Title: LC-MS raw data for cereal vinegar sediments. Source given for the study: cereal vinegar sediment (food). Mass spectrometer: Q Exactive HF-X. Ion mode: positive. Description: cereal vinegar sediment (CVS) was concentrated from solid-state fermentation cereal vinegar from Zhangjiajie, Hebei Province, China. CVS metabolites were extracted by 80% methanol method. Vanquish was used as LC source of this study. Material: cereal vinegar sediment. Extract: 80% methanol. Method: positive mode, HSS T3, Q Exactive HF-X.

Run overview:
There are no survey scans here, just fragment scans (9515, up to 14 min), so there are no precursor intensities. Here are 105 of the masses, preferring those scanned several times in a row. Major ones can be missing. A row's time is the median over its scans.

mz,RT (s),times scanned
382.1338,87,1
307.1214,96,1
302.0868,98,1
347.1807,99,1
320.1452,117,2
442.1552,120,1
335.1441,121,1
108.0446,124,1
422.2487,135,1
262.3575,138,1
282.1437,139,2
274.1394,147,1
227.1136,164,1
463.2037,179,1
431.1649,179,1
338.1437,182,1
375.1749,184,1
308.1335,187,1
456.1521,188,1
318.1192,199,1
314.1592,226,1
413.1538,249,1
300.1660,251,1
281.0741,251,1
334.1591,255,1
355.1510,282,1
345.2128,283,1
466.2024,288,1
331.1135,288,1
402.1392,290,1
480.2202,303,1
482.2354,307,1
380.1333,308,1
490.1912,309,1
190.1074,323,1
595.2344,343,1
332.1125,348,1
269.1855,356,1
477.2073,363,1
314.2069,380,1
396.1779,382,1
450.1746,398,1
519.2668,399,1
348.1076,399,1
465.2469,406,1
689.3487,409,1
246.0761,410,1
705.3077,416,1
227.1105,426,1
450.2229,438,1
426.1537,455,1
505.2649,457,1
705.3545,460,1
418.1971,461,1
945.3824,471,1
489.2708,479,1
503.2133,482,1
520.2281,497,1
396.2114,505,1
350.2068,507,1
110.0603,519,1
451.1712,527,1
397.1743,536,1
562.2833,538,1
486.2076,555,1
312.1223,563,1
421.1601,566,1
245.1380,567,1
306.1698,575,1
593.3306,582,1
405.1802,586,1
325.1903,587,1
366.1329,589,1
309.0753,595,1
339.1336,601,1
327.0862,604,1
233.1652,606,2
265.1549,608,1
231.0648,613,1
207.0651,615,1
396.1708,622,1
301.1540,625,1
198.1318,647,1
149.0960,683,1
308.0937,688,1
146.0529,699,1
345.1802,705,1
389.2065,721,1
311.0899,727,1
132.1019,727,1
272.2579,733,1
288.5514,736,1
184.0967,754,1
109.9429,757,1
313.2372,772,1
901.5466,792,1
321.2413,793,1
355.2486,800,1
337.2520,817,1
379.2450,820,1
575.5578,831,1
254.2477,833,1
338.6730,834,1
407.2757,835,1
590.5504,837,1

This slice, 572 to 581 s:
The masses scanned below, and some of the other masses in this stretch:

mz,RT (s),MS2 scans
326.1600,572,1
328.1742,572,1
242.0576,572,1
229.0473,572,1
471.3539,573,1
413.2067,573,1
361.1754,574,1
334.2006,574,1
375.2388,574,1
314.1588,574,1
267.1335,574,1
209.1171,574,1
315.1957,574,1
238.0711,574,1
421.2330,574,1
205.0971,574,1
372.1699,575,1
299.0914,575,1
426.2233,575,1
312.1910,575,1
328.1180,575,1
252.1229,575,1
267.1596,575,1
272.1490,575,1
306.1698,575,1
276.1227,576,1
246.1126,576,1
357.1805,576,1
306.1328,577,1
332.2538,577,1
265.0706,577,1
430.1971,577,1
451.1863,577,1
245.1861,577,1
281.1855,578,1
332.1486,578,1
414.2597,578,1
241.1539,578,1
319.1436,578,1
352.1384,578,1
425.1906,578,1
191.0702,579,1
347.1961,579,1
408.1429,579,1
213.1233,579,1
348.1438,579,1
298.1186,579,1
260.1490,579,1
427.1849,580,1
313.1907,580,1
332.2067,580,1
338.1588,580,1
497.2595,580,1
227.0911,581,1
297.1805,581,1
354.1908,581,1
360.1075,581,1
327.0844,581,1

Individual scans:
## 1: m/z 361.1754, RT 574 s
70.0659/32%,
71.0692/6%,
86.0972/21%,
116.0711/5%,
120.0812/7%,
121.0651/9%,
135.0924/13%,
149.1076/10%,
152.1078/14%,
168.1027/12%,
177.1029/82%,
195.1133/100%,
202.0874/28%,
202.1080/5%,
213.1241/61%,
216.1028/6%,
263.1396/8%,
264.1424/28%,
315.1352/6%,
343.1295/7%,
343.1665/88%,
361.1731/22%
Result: C19H25N2O5+; most likely C19H24N2O5 as [M+H]+. No structure assigned.
Assigned peaks:
- 70.0659 = C4H8N+
- 86.0972 = C5H12N+
- 116.0711 = C5H10NO2+
- 120.0812 = C8H10N+
- 121.0651 = C8H9O+
- 135.0924 = C8H11N2+
- 149.1076 = C9H13N2+
- 152.1078 = C9H14NO+
- 168.1027 = C9H14NO2+
- 177.1029 = C10H13N2O+
- 195.1133 = C10H15N2O2+
- 202.0874 = C12H12NO2+
- 202.1080 = C9H16NO4+
- 213.1241 = C10H17N2O3+
- 216.1028 = C13H14NO2+
- 263.1396 = C14H19N2O3+ loss of C5H6O2
- 315.1352 = C17H19N2O4+ loss of C2H6O
- 343.1665 = C19H23N2O4+ loss of H2O
- 361.1731 = C19H25N2O5+ (precursor)

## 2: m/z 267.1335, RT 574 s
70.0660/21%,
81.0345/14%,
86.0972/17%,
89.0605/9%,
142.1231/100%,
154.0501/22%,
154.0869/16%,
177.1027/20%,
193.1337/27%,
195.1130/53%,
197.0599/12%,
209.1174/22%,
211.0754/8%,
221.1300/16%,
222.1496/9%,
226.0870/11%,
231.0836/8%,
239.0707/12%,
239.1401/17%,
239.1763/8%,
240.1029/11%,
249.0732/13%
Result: Tentative composition C13H19N2O4+.
Assigned peaks:
- 70.0660 = C4H8N+
- 81.0345 = C5H5O+
- 86.0972 = C5H12N+
- 89.0605 = C4H9O2+
- 142.1231 = C8H16NO+
- 154.0501 = C7H8NO3+
- 154.0869 = C8H12NO2+
- 177.1027 = C10H13N2O+ loss of C3H6O3
- 193.1337 = C11H17N2O+ loss of C2H2O3
- 195.1130 = C10H15N2O2+ loss of C3H4O2
- 209.1174 = C12H17O3+ loss of CH2N2O
- 221.1300 = C12H17N2O2+ loss of CH2O2
- 239.1401 = C12H19N2O3+ loss of CO

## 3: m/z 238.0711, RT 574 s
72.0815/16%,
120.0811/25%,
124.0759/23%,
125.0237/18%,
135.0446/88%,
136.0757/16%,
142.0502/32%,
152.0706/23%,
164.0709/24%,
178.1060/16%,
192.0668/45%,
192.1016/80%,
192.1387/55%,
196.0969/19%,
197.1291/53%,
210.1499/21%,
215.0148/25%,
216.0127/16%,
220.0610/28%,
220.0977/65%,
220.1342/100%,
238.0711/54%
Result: C11H12NO5+; most likely C11H11NO5 as [M+H]+. No structure assigned.

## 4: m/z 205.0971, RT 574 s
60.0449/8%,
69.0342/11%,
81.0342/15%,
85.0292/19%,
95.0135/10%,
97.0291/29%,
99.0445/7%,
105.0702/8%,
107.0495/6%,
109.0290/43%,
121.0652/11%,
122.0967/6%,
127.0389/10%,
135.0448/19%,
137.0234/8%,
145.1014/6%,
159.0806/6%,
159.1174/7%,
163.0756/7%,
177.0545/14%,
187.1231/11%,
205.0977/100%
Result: Ion formula C11H13N2O2+; adduct and structure open.
Assigned peaks:
- 60.0449 = C2H6NO+
- 69.0342 = C4H5O+
- 81.0342 = C5H5O+
- 85.0292 = C4H5O2+
- 95.0135 = C5H3O2+
- 97.0291 = C5H5O2+
- 99.0445 = C5H7O2+
- 105.0702 = C8H9+
- 107.0495 = C7H7O+ loss of C4H6N2O
- 109.0290 = C6H5O2+ loss of C5H8N2
- 121.0652 = C8H9O+ loss of C3H4N2O
- 122.0967 = C8H12N+ loss of C3HNO2
- 135.0448 = C8H7O2+ loss of C3H6N2
- 163.0756 = C10H11O2+ loss of CH2N2
- 205.0977 = C11H13N2O2+ (precursor)

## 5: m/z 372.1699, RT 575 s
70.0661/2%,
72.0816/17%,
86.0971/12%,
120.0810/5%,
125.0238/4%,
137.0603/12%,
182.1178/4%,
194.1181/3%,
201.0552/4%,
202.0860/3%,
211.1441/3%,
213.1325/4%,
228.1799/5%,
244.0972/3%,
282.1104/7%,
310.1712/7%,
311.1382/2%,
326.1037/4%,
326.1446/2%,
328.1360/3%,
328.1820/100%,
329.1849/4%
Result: Precursor loses CO2 to 328.1820. By mass alone: 120.0810 C8H10N+, 86.0971 C5H12N+, 72.0816 C4H10N+.

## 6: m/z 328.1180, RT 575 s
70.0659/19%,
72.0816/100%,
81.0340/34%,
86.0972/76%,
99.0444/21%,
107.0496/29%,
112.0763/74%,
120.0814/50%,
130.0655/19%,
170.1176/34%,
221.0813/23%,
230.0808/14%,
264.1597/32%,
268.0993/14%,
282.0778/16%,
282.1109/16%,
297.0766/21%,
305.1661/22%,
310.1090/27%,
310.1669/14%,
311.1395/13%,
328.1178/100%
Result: Formula only (level 4): C18H17NO5, [M+H]+.
Assigned peaks:
- 70.0659 = C4H8N+
- 72.0816 = C4H10N+
- 81.0340 = C5H5O+
- 99.0444 = C5H7O2+
- 107.0496 = C7H7O+
- 112.0763 = C6H10NO+
- 120.0814 = C8H10N+
- 130.0655 = C9H8N+
- 221.0813 = C12H13O4+
- 282.0778 = C16H12NO4+ loss of C2H6O
- 297.0766 = C17H13O5+ loss of CH5N
- 310.1090 = C18H16NO4+ loss of H2O
- 328.1178 = C18H18NO5+ (precursor)

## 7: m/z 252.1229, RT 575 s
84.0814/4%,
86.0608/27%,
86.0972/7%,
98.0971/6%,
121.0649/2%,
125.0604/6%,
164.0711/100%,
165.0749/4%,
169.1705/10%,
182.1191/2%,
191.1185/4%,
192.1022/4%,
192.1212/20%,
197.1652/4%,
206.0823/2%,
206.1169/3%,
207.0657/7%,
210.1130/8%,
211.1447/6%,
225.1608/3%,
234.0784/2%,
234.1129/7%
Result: Ion formula C13H18NO4+; adduct and structure open.
Assigned peaks:
- 86.0608 = C4H8NO+
- 86.0972 = C5H12N+
- 98.0971 = C6H12N+
- 125.0604 = C7H9O2+
- 164.0711 = C9H10NO2+ loss of C4H8O2
- 207.0657 = C11H11O4+ loss of C2H7N
- 210.1130 = C11H16NO3+ loss of C2H2O
- 234.1129 = C13H16NO3+ loss of H2O

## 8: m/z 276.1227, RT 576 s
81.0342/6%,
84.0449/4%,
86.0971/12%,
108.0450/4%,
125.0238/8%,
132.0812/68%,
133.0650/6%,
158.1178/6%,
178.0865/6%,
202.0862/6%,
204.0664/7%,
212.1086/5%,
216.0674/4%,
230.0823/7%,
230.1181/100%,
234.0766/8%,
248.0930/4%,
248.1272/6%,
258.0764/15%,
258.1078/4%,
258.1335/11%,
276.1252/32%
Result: C15H18NO4+; most likely C15H17NO4 as [M+H]+. No structure assigned.
Assigned peaks:
- 81.0342 = C5H5O+
- 84.0449 = C4H6NO+
- 86.0971 = C5H12N+
- 108.0450 = C6H6NO+
- 125.0238 = C6H5O3+
- 132.0812 = C9H10N+
- 133.0650 = C9H9O+
- 178.0865 = C10H12NO2+ loss of C5H6O2
- 204.0664 = C11H10NO3+ loss of C4H8O
- 212.1086 = C14H14NO+ loss of CH2O2 + H2O
- 230.0823 = C13H12NO3+ loss of C2H6O
- 230.1181 = C14H16NO2+ loss of CH2O2
- 234.0766 = C12H12NO4+ loss of C3H6
- 276.1252 = C15H18NO4+ (precursor)

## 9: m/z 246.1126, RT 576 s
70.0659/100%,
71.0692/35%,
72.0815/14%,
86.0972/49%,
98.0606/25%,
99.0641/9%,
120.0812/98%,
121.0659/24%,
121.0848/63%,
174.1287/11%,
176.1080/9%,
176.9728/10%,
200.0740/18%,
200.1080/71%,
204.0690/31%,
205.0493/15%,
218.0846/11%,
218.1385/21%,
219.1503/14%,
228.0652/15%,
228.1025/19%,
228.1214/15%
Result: Ion formula C14H16NO3+; adduct and structure open.
Assigned peaks:
- 70.0659 = C4H8N+
- 72.0815 = C4H10N+
- 98.0606 = C5H8NO+
- 120.0812 = C8H10N+
- 121.0659 = C8H9O+
- 174.1287 = C12H16N+ loss of C2O3
- 176.1080 = C11H14NO+ loss of C3H2O2
- 200.1080 = C13H14NO+ loss of CH2O2
- 228.1025 = C14H14NO2+ loss of H2O

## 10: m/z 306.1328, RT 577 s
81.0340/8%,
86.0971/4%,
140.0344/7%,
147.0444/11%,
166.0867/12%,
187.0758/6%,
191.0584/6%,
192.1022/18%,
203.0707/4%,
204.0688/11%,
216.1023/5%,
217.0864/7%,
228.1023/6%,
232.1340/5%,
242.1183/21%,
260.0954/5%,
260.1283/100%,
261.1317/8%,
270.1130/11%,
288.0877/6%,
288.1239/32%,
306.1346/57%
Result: Ion formula C16H20NO5+; adduct and structure open.
Assigned peaks:
- 81.0340 = C5H5O+
- 86.0971 = C5H12N+
- 140.0344 = C6H6NO3+
- 147.0444 = C9H7O2+
- 166.0867 = C9H12NO2+
- 187.0758 = C12H11O2+
- 192.1022 = C11H14NO2+
- 203.0707 = C12H11O3+
- 216.1023 = C13H14NO2+ loss of C3H6O3
- 217.0864 = C13H13O3+ loss of C3H7NO2
- 228.1023 = C14H14NO2+ loss of C2H6O3
- 232.1340 = C14H18NO2+ loss of C2H2O3
- 242.1183 = C15H16NO2+ loss of CH2O2 + H2O
- 260.1283 = C15H18NO3+ loss of CH2O2
- 270.1130 = C16H16NO3+ loss of 2 H2O
- 288.1239 = C16H18NO4+ loss of H2O
- 306.1346 = C16H20NO5+ (precursor)

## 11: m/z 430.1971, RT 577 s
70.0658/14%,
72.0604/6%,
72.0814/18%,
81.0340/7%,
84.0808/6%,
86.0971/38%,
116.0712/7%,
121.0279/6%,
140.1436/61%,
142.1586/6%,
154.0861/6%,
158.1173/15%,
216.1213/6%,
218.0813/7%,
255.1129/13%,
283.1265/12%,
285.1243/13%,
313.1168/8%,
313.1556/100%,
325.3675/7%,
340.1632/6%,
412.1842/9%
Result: By mass alone: 140.1436 C9H18N+, 116.0712 C5H10NO2+, 86.0971 C5H12N+, 84.0808 C5H10N+, 81.0340 C5H5O+, 72.0814 C4H10N+, 70.0658 C4H8N+.

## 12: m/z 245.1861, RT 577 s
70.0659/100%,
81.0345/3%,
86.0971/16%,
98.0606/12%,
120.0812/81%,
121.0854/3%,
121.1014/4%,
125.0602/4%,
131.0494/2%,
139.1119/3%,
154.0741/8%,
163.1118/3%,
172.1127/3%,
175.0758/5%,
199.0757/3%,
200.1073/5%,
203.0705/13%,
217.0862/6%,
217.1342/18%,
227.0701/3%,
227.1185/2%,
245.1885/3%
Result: C12H25N2O3+; most likely C12H24N2O3 as [M+H]+. No structure assigned.
Ranked candidates for C12H24N2O3 [M+H]+:
- Isoleucylisoleucine, CCC(C)C(N)C(=O)NC(C(=O)O)C(C)CC (0.08)
- H-Leu-Ile-OH, CCC(C)C(NC(=O)C(N)CC(C)C)C(=O)O (0.06)
- Leucylleucine, CC(C)CC(N)C(=O)NC(CC(C)C)C(=O)O (0.05)
- H-Ile-Leu-OH, CCC(C)C(N)C(=O)NC(CC(C)C)C(=O)O (0.04)
- other (0.77)
Assigned peaks:
- 70.0659 = C4H8N+
- 86.0971 = C5H12N+
- 98.0606 = C5H8NO+
- 120.0812 = C8H10N+
- 125.0602 = C7H9O2+
- 245.1885 = C12H25N2O3+ (precursor)

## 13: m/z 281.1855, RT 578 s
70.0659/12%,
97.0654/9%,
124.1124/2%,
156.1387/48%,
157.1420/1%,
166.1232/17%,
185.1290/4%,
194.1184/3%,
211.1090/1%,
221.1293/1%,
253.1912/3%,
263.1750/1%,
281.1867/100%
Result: C15H25N2O3+; most likely C15H24N2O3 as [M+H]+. No structure assigned.
Assigned peaks:
- 70.0659 = C4H8N+
- 97.0654 = C6H9O+
- 156.1387 = C9H18NO+
- 166.1232 = C10H16NO+
- 185.1290 = C9H17N2O2+ loss of C6H8O
- 194.1184 = C11H16NO2+ loss of C4H9NO
- 281.1867 = C15H25N2O3+ (precursor)

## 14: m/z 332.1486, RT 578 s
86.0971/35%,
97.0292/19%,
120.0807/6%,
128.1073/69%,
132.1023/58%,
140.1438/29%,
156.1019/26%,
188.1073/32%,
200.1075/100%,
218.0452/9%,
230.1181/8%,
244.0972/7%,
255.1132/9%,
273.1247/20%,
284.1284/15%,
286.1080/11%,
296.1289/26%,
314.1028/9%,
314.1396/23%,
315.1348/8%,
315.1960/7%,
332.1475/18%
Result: C18H22NO5+; most likely C18H21NO5 as [M+H]+. No structure assigned.
Assigned peaks:
- 86.0971 = C5H12N+
- 97.0292 = C5H5O2+
- 120.0807 = C8H10N+
- 128.1073 = C7H14NO+
- 132.1023 = C6H14NO2+
- 156.1019 = C8H14NO2+
- 188.1073 = C12H14NO+
- 200.1075 = C13H14NO+
- 218.0452 = C11H8NO4+
- 230.1181 = C14H16NO2+
- 244.0972 = C14H14NO3+ loss of C4H8O2
- 284.1284 = C17H18NO3+ loss of CH4O2
- 286.1080 = C16H16NO4+ loss of C2H6O
- 296.1289 = C18H18NO3+ loss of 2 H2O
- 314.1396 = C18H20NO4+ loss of H2O
- 332.1475 = C18H22NO5+ (precursor)

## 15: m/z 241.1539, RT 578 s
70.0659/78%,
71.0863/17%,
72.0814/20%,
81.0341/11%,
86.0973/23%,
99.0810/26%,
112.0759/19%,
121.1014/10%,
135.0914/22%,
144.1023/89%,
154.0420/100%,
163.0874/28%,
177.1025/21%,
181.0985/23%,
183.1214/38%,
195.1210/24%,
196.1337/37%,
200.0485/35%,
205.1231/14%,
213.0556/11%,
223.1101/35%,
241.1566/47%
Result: C12H21N2O3+; most likely C12H20N2O3 as [M+H]+. No structure assigned.
Assigned peaks:
- 70.0659 = C4H8N+
- 71.0863 = C5H11+
- 72.0814 = C4H10N+
- 81.0341 = C5H5O+
- 86.0973 = C5H12N+
- 99.0810 = C6H11O+
- 112.0759 = C6H10NO+
- 121.1014 = C9H13+
- 135.0914 = C8H11N2+
- 144.1023 = C7H14NO2+ loss of C5H7NO
- 163.0874 = C9H11N2O+
- 177.1025 = C10H13N2O+
- 181.0985 = C9H13N2O2+ loss of C3H8O
- 196.1337 = C11H18NO2+ loss of CH3NO
- 241.1566 = C12H21N2O3+ (precursor)

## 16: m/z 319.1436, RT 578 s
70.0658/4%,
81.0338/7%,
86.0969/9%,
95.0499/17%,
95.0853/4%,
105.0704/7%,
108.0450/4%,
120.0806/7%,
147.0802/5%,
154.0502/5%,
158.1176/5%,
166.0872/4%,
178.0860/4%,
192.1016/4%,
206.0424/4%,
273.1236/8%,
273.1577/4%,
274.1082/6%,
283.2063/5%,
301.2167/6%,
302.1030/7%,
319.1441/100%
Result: By mass alone: 166.0872 C9H12NO2+, 154.0502 C7H8NO3+, 108.0450 C6H6NO+, 105.0704 C8H9+, 95.0499 C6H7O+, 86.0969 C5H12N+, 81.0338 C5H5O+, 70.0658 C4H8N+.

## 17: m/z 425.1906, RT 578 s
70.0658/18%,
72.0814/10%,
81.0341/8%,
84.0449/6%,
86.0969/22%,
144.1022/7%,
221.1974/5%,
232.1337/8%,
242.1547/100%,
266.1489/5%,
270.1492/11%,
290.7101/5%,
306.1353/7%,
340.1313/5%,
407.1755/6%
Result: By mass alone: 144.1022 C7H14NO2+, 86.0969 C5H12N+, 84.0449 C4H6NO+, 81.0341 C5H5O+, 72.0814 C4H10N+, 70.0658 C4H8N+. Candidate ion formulas, none certain: C20H29N2O8+, score 0.13.

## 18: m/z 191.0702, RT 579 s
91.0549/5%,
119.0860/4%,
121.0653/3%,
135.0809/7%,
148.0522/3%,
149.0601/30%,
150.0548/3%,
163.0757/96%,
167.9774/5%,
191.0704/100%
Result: Ion formula C11H11O3+; adduct and structure open.
Assigned peaks:
- 91.0549 = C7H7+
- 135.0809 = C9H11O+ loss of C2O2
- 149.0601 = C9H9O2+ loss of C2H2O
- 163.0757 = C10H11O2+ loss of CO
- 191.0704 = C11H11O3+ (precursor)

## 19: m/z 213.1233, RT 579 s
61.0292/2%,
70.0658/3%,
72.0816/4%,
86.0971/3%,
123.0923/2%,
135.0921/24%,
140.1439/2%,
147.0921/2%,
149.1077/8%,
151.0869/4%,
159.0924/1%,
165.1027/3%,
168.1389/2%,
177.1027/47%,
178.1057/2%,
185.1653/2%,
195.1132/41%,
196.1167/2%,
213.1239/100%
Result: C10H17N2O3+; most likely C10H16N2O3 as [M+H]+. No structure assigned.
Ranked candidates for C10H16N2O3 [M+H]+:
- Cc1cnc(C)c(CC(O)C(O)CO)n1 (in silico) (0.08)
- 4-(5,6-dimethylpyrazin-2-yl)butane-1,2,3-triol, Cc1ncc(CC(O)C(O)CO)nc1C (0.07)
- Cc1cnc(CC(O)C(O)CO)c(C)n1 (in silico) (0.04)
- other (0.81)
Assigned peaks:
- 70.0658 = C4H8N+
- 72.0816 = C4H10N+
- 86.0971 = C5H12N+
- 135.0921 = C8H11N2+ loss of C2H6O3
- 149.1077 = C9H13N2+ loss of CH2O2 + H2O
- 151.0869 = C8H11N2O+ loss of C2H6O2
- 165.1027 = C9H13N2O+ loss of CH4O2
- 177.1027 = C10H13N2O+ loss of 2 H2O
- 195.1132 = C10H15N2O2+ loss of H2O
- 213.1239 = C10H17N2O3+ (precursor)

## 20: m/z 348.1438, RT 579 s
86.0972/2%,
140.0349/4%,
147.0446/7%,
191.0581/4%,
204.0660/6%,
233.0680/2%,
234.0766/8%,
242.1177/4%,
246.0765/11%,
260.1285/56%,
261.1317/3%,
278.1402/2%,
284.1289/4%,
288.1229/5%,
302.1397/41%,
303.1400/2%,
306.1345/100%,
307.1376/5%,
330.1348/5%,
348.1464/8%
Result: C18H22NO6+; most likely C18H21NO6 as [M+H]+. No structure assigned.
Assigned peaks:
- 140.0349 = C6H6NO3+
- 147.0446 = C9H7O2+
- 204.0660 = C11H10NO3+
- 234.0766 = C12H12NO4+
- 242.1177 = C15H16NO2+
- 246.0765 = C13H12NO4+
- 260.1285 = C15H18NO3+ loss of C3H4O3
- 302.1397 = C17H20NO4+ loss of CH2O2
- 306.1345 = C16H20NO5+ loss of C2H2O
- 330.1348 = C18H20NO5+ loss of H2O
- 348.1464 = C18H22NO6+ (precursor)

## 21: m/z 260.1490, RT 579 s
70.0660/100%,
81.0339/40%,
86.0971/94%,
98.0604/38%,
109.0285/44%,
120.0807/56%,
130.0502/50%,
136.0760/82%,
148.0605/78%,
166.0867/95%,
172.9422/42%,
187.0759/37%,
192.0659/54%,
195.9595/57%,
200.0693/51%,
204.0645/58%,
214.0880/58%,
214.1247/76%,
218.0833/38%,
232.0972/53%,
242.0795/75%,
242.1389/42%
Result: Ion formula C12H22NO5+; adduct and structure open.
Ranked candidates for C12H21NO5 [M+H]+:
- Celgosivir, CCCC(=O)OC1CN2CCC(O)C2C(O)C1O (0.24)
- other (0.76)
Assigned peaks:
- 70.0660 = C4H8N+
- 81.0339 = C5H5O+
- 86.0971 = C5H12N+
- 98.0604 = C5H8NO+
- 109.0285 = C6H5O2+
- 120.0807 = C8H10N+
- 130.0502 = C5H8NO3+
- 136.0760 = C8H10NO+
- 148.0605 = C5H10NO4+
- 166.0867 = C9H12NO2+
- 200.0693 = C9H12O5+•
- 242.1389 = C12H20NO4+ loss of H2O

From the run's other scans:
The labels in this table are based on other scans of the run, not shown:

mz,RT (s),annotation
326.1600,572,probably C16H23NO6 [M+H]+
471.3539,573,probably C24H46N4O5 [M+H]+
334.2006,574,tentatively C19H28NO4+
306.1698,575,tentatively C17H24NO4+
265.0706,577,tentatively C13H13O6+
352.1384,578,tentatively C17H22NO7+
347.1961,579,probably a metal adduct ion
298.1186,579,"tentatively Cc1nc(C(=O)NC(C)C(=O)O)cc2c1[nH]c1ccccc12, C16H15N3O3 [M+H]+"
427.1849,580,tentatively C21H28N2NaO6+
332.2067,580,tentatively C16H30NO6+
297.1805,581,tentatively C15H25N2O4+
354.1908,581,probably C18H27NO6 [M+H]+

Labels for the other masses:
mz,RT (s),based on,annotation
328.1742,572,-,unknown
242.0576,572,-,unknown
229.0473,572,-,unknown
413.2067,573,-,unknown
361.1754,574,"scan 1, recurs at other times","probably C19H24N2O5 [M+H]+ (perhaps background, or a peak's tail)"
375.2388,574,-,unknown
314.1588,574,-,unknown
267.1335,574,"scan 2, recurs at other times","tentatively C13H19N2O4+ (perhaps background, or a peak's tail)"
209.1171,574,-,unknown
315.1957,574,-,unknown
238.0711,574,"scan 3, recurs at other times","probably C11H11NO5 [M+H]+ (perhaps background, or a peak's tail)"
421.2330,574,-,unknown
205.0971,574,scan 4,C11H13N2O2+
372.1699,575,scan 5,unknown
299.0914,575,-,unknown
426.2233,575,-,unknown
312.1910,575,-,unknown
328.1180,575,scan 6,probably C18H17NO5 [M+H]+
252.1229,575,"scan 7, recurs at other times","C13H18NO4+ (perhaps background, or a peak's tail)"
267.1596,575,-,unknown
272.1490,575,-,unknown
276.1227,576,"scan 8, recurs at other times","probably C15H17NO4 [M+H]+ (perhaps background, or a peak's tail)"
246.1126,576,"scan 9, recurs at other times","C14H16NO3+ (perhaps background, or a peak's tail)"
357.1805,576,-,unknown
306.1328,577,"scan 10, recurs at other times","C16H20NO5+ (perhaps background, or a peak's tail)"
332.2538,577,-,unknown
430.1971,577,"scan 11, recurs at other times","unknown (perhaps background, or a peak's tail)"
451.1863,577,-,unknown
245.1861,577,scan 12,probably C12H24N2O3 [M+H]+
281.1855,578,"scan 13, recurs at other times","probably C15H24N2O3 [M+H]+ (perhaps background, or a peak's tail)"
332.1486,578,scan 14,probably C18H21NO5 [M+H]+
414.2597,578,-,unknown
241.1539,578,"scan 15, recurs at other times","probably C12H20N2O3 [M+H]+ (perhaps background, or a peak's tail)"
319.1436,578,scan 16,unknown
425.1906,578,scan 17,unknown
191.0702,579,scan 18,C11H11O3+
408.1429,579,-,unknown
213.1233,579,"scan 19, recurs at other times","probably C10H16N2O3 [M+H]+ (perhaps background, or a peak's tail)"
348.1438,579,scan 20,probably C18H21NO6 [M+H]+
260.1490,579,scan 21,C12H22NO5+
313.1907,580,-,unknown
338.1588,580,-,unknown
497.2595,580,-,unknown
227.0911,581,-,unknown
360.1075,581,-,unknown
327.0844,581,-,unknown